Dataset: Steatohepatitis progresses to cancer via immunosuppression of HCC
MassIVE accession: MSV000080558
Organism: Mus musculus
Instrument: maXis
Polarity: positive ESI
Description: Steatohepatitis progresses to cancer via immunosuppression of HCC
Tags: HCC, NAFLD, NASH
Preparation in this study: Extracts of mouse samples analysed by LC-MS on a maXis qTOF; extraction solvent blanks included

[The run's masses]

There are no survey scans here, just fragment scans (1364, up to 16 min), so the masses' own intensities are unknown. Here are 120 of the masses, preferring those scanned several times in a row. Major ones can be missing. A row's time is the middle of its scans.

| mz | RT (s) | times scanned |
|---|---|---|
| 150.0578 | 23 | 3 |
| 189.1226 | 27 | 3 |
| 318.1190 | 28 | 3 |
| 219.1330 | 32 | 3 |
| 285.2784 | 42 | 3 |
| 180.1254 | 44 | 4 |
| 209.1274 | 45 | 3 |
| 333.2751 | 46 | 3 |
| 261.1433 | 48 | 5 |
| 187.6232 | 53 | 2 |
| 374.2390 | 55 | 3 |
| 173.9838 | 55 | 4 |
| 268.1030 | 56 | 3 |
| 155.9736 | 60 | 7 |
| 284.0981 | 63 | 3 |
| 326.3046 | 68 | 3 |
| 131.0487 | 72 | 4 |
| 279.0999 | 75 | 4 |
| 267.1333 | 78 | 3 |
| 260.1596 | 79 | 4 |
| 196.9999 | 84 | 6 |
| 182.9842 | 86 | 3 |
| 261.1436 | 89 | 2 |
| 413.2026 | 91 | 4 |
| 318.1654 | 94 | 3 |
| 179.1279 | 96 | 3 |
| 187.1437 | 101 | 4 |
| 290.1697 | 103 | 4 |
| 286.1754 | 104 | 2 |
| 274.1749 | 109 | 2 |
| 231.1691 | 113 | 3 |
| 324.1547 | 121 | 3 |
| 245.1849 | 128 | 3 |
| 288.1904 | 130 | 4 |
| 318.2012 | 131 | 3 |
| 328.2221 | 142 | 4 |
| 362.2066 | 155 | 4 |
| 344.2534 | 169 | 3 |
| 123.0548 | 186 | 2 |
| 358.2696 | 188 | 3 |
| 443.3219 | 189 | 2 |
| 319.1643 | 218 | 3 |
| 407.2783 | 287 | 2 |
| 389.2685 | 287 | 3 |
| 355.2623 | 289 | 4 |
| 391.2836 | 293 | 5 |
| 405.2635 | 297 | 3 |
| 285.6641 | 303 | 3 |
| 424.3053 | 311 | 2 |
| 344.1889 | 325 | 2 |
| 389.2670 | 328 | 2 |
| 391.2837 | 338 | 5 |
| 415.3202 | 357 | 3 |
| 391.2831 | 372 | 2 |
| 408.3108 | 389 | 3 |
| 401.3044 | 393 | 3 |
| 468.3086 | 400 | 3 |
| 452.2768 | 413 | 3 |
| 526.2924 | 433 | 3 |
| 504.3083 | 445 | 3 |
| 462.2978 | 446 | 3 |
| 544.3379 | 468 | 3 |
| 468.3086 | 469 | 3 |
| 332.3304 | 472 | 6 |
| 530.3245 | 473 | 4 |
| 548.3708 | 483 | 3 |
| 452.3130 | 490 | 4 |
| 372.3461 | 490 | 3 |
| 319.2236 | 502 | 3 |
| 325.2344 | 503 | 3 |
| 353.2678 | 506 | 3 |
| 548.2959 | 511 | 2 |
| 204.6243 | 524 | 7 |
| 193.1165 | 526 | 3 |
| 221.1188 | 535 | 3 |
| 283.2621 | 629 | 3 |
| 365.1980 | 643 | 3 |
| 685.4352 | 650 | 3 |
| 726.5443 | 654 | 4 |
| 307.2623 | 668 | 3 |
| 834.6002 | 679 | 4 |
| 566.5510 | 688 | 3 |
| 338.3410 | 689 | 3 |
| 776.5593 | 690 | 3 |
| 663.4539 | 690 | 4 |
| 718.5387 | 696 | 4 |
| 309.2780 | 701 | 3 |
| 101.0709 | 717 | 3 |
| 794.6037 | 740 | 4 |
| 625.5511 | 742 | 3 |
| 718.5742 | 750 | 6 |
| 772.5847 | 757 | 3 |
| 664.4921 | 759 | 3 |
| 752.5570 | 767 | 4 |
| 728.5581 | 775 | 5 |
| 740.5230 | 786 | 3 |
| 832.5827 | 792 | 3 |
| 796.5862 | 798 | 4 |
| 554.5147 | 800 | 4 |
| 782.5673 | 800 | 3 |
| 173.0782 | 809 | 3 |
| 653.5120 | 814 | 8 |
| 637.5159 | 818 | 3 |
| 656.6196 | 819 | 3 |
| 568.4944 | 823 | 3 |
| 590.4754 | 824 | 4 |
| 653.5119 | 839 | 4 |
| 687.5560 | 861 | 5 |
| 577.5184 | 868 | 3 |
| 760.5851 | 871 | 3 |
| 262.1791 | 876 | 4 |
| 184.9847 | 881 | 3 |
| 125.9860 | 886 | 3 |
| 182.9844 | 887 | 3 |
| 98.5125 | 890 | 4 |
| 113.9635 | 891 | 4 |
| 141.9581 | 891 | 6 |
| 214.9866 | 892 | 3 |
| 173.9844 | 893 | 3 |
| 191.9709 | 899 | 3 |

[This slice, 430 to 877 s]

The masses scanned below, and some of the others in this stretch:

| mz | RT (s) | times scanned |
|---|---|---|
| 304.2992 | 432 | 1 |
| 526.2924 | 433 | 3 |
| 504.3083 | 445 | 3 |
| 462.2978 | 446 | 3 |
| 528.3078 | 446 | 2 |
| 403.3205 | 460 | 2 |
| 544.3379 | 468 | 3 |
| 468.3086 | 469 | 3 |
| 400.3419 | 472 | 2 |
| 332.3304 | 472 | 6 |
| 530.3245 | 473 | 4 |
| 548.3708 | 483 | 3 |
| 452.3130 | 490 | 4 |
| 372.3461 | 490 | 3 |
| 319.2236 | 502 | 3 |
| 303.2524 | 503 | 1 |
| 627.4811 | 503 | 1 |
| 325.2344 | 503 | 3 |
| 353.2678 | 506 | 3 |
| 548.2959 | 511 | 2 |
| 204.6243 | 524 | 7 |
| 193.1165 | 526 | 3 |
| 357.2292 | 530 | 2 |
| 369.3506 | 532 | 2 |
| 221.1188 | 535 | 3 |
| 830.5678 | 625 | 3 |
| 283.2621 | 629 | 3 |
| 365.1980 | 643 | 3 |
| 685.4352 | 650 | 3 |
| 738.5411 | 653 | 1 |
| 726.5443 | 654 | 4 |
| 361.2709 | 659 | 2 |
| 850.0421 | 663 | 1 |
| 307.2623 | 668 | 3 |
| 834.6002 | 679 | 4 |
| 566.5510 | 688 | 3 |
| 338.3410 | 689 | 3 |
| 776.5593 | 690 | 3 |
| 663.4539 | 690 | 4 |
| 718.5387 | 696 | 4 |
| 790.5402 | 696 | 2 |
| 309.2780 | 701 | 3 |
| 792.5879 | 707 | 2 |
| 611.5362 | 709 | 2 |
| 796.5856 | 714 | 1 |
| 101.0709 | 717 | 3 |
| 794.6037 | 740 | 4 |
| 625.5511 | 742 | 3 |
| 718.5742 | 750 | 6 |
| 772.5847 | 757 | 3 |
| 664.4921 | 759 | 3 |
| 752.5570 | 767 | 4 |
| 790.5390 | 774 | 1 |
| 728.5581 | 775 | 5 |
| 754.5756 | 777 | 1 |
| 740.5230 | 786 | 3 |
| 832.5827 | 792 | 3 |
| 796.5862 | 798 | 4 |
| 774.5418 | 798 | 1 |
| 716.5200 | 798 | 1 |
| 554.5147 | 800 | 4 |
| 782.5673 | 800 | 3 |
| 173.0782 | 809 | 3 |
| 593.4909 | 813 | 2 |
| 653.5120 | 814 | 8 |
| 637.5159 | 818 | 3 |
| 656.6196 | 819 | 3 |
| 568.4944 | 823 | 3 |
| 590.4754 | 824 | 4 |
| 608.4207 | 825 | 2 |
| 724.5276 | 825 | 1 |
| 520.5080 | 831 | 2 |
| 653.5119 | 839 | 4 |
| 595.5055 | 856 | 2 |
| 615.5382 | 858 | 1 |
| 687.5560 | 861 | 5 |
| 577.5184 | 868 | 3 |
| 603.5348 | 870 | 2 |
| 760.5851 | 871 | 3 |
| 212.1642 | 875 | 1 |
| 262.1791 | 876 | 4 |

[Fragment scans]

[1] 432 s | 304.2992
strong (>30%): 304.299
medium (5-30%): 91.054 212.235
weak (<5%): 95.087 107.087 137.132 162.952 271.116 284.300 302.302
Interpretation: The ion is C21H38N+. Class: Benzene and substituted derivatives.
Fragment ions:
91.054 = C7H7+
95.087 = C7H11+
137.132 = C10H17+
212.235 = C14H30N+ (C7H8 lost)
304.299 = C21H38N+ (precursor)

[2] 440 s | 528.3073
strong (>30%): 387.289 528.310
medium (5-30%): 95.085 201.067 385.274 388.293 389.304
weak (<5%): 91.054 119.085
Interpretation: The ion is C27H47NO7P+. Class: Glycerophospholipids.
Fragment ions:
91.054 = C7H7+
95.085 = C7H11+
119.085 = C9H11+
201.067 = C9H14O3P+
385.274 = C25H37O3+
387.289 = C25H39O3+
389.304 = C25H41O3+
528.310 = C27H47NO7P+ (precursor)

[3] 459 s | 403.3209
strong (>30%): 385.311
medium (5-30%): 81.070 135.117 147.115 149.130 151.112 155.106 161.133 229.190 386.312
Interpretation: The ion is C26H43O3+.
Fragment ions:
81.070 = C6H9+
135.117 = C10H15+
151.112 = C10H15O+
155.106 = C9H15O2+
161.133 = C12H17+
385.311 = C26H41O2+ (H2O lost)

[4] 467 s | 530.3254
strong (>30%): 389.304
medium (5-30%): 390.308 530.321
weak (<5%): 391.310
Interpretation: Level 3: LPE 22:4 | C27H48NO7P | [M+H]+.
Fragment ions:
389.304 = C25H41O3+
530.321 = C27H49NO7P+ (precursor)

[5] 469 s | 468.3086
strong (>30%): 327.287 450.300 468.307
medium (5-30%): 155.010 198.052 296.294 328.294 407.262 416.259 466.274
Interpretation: Fragments are those of a lysophosphatidylethanolamine. Mass fits LPE 17:0, C22H46NO7P, as [M+H]+.
Fragment ions:
155.010 = C3H8O5P+
198.052 = C5H13NO5P+
296.294 = C19H38NO+
327.287 = C20H39O3+
450.300 = C22H45NO6P+ (H2O lost)
468.307 = C22H47NO7P+ (precursor)

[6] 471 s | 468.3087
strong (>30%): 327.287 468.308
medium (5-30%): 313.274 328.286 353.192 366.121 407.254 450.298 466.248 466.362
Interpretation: lysophosphatidylethanolamine; LPE 17:0; C22H46NO7P; [M+H]+.
Fragment ions:
313.274 = C19H37O3+
327.287 = C20H39O3+
328.286 = C19H38NO3+
407.254 = C20H40O6P+ (C2H7NO lost)
450.298 = C22H45NO6P+ (H2O lost)
468.308 = C22H47NO7P+ (precursor)

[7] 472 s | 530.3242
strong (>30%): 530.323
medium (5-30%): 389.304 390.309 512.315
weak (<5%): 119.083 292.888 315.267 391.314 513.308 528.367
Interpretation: [M+H]+ of LPE 22:4, C27H48NO7P (rule-based lipid annotation).
Fragment ions:
315.267 = C22H35O+
389.304 = C25H41O3+
512.315 = C27H47NO6P+ (H2O lost)
530.323 = C27H49NO7P+ (precursor)

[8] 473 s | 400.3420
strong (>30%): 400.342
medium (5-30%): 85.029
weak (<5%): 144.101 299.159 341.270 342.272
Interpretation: acylcarnitine; CAR 16:0; C23H45NO4; [M+H]+.
Fragment ions:
85.029 = C4H5O2+
144.101 = C7H14NO2+
341.270 = C20H37O4+ (C3H9N lost)
400.342 = C23H46NO4+ (precursor)

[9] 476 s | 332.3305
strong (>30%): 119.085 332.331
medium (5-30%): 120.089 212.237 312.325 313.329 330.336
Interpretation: The ion is C23H42N+. Class: Benzene and substituted derivatives.
Fragment ions:
119.085 = C9H11+
212.237 = C14H30N+
332.331 = C23H42N+ (precursor)

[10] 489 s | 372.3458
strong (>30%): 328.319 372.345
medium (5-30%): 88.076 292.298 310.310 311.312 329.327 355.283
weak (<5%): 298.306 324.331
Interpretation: The ion is C22H46NO3+.
Fragment ions:
88.076 = C4H10NO+
292.298 = C20H38N+
310.310 = C20H40NO+ (C2H6O2 lost)
328.319 = C20H42NO2+ (C2H4O lost)
372.345 = C22H46NO3+ (precursor)

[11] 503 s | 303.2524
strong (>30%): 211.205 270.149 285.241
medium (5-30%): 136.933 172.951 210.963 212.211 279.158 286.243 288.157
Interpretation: A weak lead: MG 14:0, C17H34O4, [M+H]+.
Fragment ions:
211.205 = C14H27O+ (C3H8O3 lost)
285.241 = C17H33O3+ (H2O lost)

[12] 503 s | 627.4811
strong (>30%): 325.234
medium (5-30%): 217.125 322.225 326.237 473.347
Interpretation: Comes out with scan 11, and the two masses fit one molecule, C17H34O4, as [M+H]+ there and [2M+Na]+ here. The ion is then C34H68NaO8+.

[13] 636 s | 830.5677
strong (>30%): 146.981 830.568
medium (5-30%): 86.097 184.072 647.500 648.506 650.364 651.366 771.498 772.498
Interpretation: Likely the lipid PC 38:5 (C46H82NO8P, [M+Na]+).
Fragment ions:
86.097 = C5H12N+
146.981 = C2H5NaO4P+
772.498 = C43H74NaO8P+•
830.568 = C46H82NNaO8P+ (precursor)

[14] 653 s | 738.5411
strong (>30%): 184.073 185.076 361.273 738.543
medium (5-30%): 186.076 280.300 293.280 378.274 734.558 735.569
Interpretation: The ion is C42H77NO7P+. Class: Glycerophospholipids.
Fragment ions:
184.073 = C5H15NO4P+
280.300 = C19H38N+
361.273 = C23H37O3+
378.274 = C19H41NO4P+
738.543 = C42H77NO7P+ (precursor)

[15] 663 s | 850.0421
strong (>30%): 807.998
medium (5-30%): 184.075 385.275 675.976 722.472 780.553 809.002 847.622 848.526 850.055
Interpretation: Mass differences fit C3H6 to 807.998. No confident formula. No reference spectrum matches.

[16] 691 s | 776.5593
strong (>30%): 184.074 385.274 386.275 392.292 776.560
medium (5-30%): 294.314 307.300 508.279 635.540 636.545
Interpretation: The ion is C45H79NO7P+. Class: Glycerophospholipids.
Fragment ions:
184.074 = C5H15NO4P+
294.314 = C20H40N+
307.300 = C21H39O+
385.274 = C25H37O3+
508.279 = C27H43NO6P+
635.540 = C43H71O3+
776.560 = C45H79NO7P+ (precursor)

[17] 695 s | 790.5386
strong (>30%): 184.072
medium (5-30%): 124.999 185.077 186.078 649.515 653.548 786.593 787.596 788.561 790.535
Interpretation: The ion is C45H77NO8P+. Class: Glycerophospholipids.
Fragment ions:
124.999 = C2H6O4P+
184.072 = C5H15NO4P+
653.548 = C43H73O4+
790.535 = C45H77NO8P+ (precursor)

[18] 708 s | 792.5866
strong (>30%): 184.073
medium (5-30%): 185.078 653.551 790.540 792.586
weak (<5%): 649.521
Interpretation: ether phosphatidylcholine; PC O-38:6; C46H82NO7P; [M+H]+.
Fragment ions:
184.073 = C5H15NO4P+
649.521 = C43H69O4+
792.586 = C46H83NO7P+ (precursor)

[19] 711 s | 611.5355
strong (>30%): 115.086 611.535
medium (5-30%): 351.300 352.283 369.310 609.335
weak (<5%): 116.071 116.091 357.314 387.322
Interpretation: Ion C36H71N2O5+, likely [M+H]+ of C36H70N2O5; structure open. Class: Carboxylic acids and derivatives.
Possible structures for C36H70N2O5 [M+H]+ (probability):
CCCCCCCCCCCCCC(CC(=O)NC(CCCN)C(=O)O)OC(=O)CCCCCCCCCCCC(C)C (in silico), p=0.08
CCCCCCCCCCCCCCC(=O)OC(CCCCCCCCCCCCC)CC(=O)NC(CCCN)C(=O)O (in silico), p=0.03
CC(C)CCCCCCCCCCCC(=O)OC(CCCCCCCCCCC(C)C)CC(=O)NC(CCCN)C(=O)O (in silico), p=0.03
not listed, p=0.86
Fragment ions:
115.086 = C5H11N2O+
116.071 = C5H10NO2+
351.300 = C21H39N2O2+
352.283 = C21H38NO3+
369.310 = C21H41N2O3+
387.322 = C21H43N2O4+
611.535 = C36H71N2O5+ (precursor)

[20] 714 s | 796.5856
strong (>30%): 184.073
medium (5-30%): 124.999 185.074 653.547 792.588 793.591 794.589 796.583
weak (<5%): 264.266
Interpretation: The ion is C45H83NO8P+. Class: Glycerophospholipids.
Fragment ions:
124.999 = C2H6O4P+
184.073 = C5H15NO4P+
264.266 = C18H34N+
796.583 = C45H83NO8P+ (precursor)

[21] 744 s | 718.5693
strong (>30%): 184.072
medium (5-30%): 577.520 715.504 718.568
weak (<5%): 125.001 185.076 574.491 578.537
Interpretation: Ion C40H81NO7P+, likely [M+H]+ of C40H80NO7P; structure open. Class: Glycerophospholipids.
Fragment ions:
184.072 = C5H15NO4P+
574.491 = C33H69NO4P+
577.520 = C37H69O4+
718.568 = C40H81NO7P+ (precursor)

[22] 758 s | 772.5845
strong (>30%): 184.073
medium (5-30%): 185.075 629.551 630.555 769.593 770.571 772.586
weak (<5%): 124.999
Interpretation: The ion is C43H83NO8P+. Class: Glycerophospholipids.
Fragment ions:
124.999 = C2H6O4P+
184.073 = C5H15NO4P+
629.551 = C41H73O4+
772.586 = C43H83NO8P+ (precursor)

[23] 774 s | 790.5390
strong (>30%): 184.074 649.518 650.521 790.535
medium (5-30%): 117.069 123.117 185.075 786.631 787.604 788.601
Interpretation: The ion is C45H77NO8P+. Class: Glycerophospholipids.
Fragment ions:
117.069 = C9H9+
123.117 = C9H15+
184.074 = C5H15NO4P+
649.518 = C43H69O4+
790.535 = C45H77NO8P+ (precursor)

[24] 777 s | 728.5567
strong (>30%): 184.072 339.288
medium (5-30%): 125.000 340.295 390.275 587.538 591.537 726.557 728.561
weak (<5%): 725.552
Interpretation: The ion is C41H79NO7P+. Class: Glycerophospholipids.
Fragment ions:
125.000 = C2H6O4P+
184.072 = C5H15NO4P+
339.288 = C21H39O3+
587.538 = C39H71O3+
591.537 = C38H71O4+

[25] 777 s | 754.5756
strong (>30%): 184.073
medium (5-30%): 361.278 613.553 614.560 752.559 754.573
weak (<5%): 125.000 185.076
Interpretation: The ion is C43H81NO7P+. Class: Glycerophospholipids.
Fragment ions:
125.000 = C2H6O4P+
184.073 = C5H15NO4P+
613.553 = C41H73O3+
614.560 = C37H77NO3P+
754.573 = C43H81NO7P+ (precursor)

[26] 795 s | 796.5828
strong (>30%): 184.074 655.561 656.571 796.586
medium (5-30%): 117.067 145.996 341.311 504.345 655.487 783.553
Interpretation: The ion is C45H83NO8P+. Class: Glycerophospholipids.
Fragment ions:
504.345 = C26H51NO6P+
655.487 = C37H70NO6P+•
655.561 = C43H75O4+
656.571 = C39H79NO4P+
796.586 = C45H83NO8P+ (precursor)

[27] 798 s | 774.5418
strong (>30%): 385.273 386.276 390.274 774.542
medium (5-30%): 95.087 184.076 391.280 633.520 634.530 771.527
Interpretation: The ion is C45H77NO7P+. Class: Glycerophospholipids.
Fragment ions:
184.076 = C12H10NO+
385.273 = C25H37O3+
390.274 = C20H41NO4P+
634.530 = C39H73NO3P+
774.542 = C45H77NO7P+ (precursor)

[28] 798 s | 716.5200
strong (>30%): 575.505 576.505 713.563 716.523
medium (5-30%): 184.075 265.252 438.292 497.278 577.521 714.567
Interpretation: The ion is C39H75NO8P+. Class: Glycerophospholipids.
Fragment ions:
184.075 = C12H10NO+
265.252 = C18H33O+
575.505 = C37H67O4+
577.521 = C37H69O4+
716.523 = C39H75NO8P+ (precursor)

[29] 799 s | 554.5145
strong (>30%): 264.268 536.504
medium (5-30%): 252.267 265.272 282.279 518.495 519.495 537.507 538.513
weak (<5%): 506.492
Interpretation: Tentative: Cer 34:1;O3 (C34H67NO4, [M+H]+). Belongs to ceramide.
Fragment ions:
252.267 = C17H34N+
282.279 = C18H36NO+
506.492 = C33H64NO2+ (CH4O2 lost)
518.495 = C34H64NO2+ (2 H2O lost)
536.504 = C34H66NO3+ (H2O lost)

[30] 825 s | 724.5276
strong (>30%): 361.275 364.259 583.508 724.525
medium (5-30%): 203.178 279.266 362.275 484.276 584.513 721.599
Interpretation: Ion C41H75NO7P+, likely [M+H]+ of C41H74NO7P; structure open. Class: Glycerophospholipids.
Fragment ions:
203.178 = C15H23+
279.266 = C19H35O+
361.275 = C23H37O3+
364.259 = C18H39NO4P+
583.508 = C39H67O3+
724.525 = C41H75NO7P+ (precursor)

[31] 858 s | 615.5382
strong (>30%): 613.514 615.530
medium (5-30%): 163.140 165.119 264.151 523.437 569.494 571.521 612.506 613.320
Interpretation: Tentative composition C40H71O4+. This scan alone may not settle the call.

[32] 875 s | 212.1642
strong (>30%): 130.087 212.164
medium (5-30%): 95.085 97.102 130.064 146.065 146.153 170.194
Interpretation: Ion C12H22NO2+, likely [M+H]+ of C12H21NO2; structure open.
Fragment ions:
95.085 = C7H11+
97.102 = C7H13+
130.087 = C6H12NO2+ (C6H10 lost)
146.153 = C8H20NO+ (C4H2O lost)
212.164 = C12H22NO2+ (precursor)

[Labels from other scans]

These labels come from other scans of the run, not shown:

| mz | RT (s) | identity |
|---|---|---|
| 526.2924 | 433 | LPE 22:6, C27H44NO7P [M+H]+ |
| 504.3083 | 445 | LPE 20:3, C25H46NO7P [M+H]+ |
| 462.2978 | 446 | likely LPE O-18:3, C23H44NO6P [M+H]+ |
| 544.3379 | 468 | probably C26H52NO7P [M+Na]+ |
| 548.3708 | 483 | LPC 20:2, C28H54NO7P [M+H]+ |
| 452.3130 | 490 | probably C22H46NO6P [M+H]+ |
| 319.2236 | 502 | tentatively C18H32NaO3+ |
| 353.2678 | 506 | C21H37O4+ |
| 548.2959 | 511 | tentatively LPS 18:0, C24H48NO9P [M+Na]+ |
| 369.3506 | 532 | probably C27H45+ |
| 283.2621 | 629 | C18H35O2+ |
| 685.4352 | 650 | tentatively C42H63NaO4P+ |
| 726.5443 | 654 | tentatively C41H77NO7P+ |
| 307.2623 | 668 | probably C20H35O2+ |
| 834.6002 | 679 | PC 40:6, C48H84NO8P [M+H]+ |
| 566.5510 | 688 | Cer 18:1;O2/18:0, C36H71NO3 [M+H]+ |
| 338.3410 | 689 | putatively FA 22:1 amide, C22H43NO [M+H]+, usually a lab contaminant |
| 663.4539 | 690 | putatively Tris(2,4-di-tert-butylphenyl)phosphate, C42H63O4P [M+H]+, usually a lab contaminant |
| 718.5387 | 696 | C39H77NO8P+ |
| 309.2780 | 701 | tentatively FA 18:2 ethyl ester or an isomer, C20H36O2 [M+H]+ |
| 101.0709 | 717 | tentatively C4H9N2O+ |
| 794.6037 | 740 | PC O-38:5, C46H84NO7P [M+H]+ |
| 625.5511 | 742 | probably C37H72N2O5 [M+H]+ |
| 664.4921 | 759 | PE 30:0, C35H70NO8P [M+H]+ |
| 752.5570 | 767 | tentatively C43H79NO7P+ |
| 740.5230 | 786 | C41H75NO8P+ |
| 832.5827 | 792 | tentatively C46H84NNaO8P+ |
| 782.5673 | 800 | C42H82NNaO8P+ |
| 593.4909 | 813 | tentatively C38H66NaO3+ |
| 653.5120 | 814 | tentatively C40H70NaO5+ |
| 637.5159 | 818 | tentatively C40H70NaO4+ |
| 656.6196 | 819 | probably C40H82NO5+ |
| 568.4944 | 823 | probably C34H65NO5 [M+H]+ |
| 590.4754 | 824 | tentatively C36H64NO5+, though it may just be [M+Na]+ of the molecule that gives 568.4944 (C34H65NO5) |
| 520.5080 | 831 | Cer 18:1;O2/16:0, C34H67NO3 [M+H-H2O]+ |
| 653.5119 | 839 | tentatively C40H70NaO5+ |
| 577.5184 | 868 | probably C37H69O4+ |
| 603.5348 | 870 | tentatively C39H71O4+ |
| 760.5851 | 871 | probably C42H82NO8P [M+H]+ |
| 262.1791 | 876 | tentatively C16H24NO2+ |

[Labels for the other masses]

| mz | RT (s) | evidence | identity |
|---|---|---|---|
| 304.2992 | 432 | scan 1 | C21H38N+ |
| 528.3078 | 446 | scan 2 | C27H47NO7P+ |
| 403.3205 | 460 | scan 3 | C26H43O3+ |
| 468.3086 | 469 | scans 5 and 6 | LPE 17:0, C22H46NO7P [M+H]+ |
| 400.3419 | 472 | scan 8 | CAR 16:0, C23H45NO4 [M+H]+ |
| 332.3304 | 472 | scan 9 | C23H42N+ |
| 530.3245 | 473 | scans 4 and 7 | LPE 22:4, C27H48NO7P [M+H]+ |
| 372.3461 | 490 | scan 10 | C22H46NO3+ |
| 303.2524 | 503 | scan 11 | tentatively MG 14:0, C17H34O4 [M+H]+ |
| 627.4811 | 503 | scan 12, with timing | probably [2M+Na]+ of the molecule that gives 303.2524 (tentatively MG 14:0) |
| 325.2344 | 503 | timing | probably [M+Na]+ of the molecule that gives 303.2524 (tentatively MG 14:0) |
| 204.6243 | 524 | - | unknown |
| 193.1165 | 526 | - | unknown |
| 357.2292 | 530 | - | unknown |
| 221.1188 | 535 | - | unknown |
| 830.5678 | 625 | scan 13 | likely PC 38:5, C46H82NO8P [M+Na]+ |
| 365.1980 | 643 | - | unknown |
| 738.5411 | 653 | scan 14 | C42H77NO7P+ |
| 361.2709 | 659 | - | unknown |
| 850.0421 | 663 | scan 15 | unknown |
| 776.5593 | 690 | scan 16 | C45H79NO7P+ |
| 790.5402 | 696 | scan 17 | C45H77NO8P+ |
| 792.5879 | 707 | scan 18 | PC O-38:6, C46H82NO7P [M+H]+ |
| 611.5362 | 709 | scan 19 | probably C36H70N2O5 [M+H]+ |
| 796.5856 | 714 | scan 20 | C45H83NO8P+ |
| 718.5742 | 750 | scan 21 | probably C40H80NO7P [M+H]+ |
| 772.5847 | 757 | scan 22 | C43H83NO8P+ |
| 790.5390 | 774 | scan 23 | C45H77NO8P+ |
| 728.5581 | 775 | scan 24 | C41H79NO7P+ |
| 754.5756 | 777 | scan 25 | C43H81NO7P+ |
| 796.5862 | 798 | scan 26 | C45H83NO8P+ |
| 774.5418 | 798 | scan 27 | C45H77NO7P+ |
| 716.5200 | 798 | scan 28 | C39H75NO8P+ |
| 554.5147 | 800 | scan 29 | tentatively Cer 34:1;O3 or an isomer, C34H67NO4 [M+H]+ |
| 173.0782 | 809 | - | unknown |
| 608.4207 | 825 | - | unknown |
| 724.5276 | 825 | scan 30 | probably C41H74NO7P [M+H]+ |
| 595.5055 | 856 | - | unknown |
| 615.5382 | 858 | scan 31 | tentatively C40H71O4+ |
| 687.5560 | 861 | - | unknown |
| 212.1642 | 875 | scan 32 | probably C12H21NO2 [M+H]+ |

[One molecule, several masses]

- At 503 s, 3 masses probably come from one molecule, tentatively MG 14:0 (C17H34O4): 303.2524 [M+H]+, 325.2344 [M+Na]+ and 627.4811 [2M+Na]+.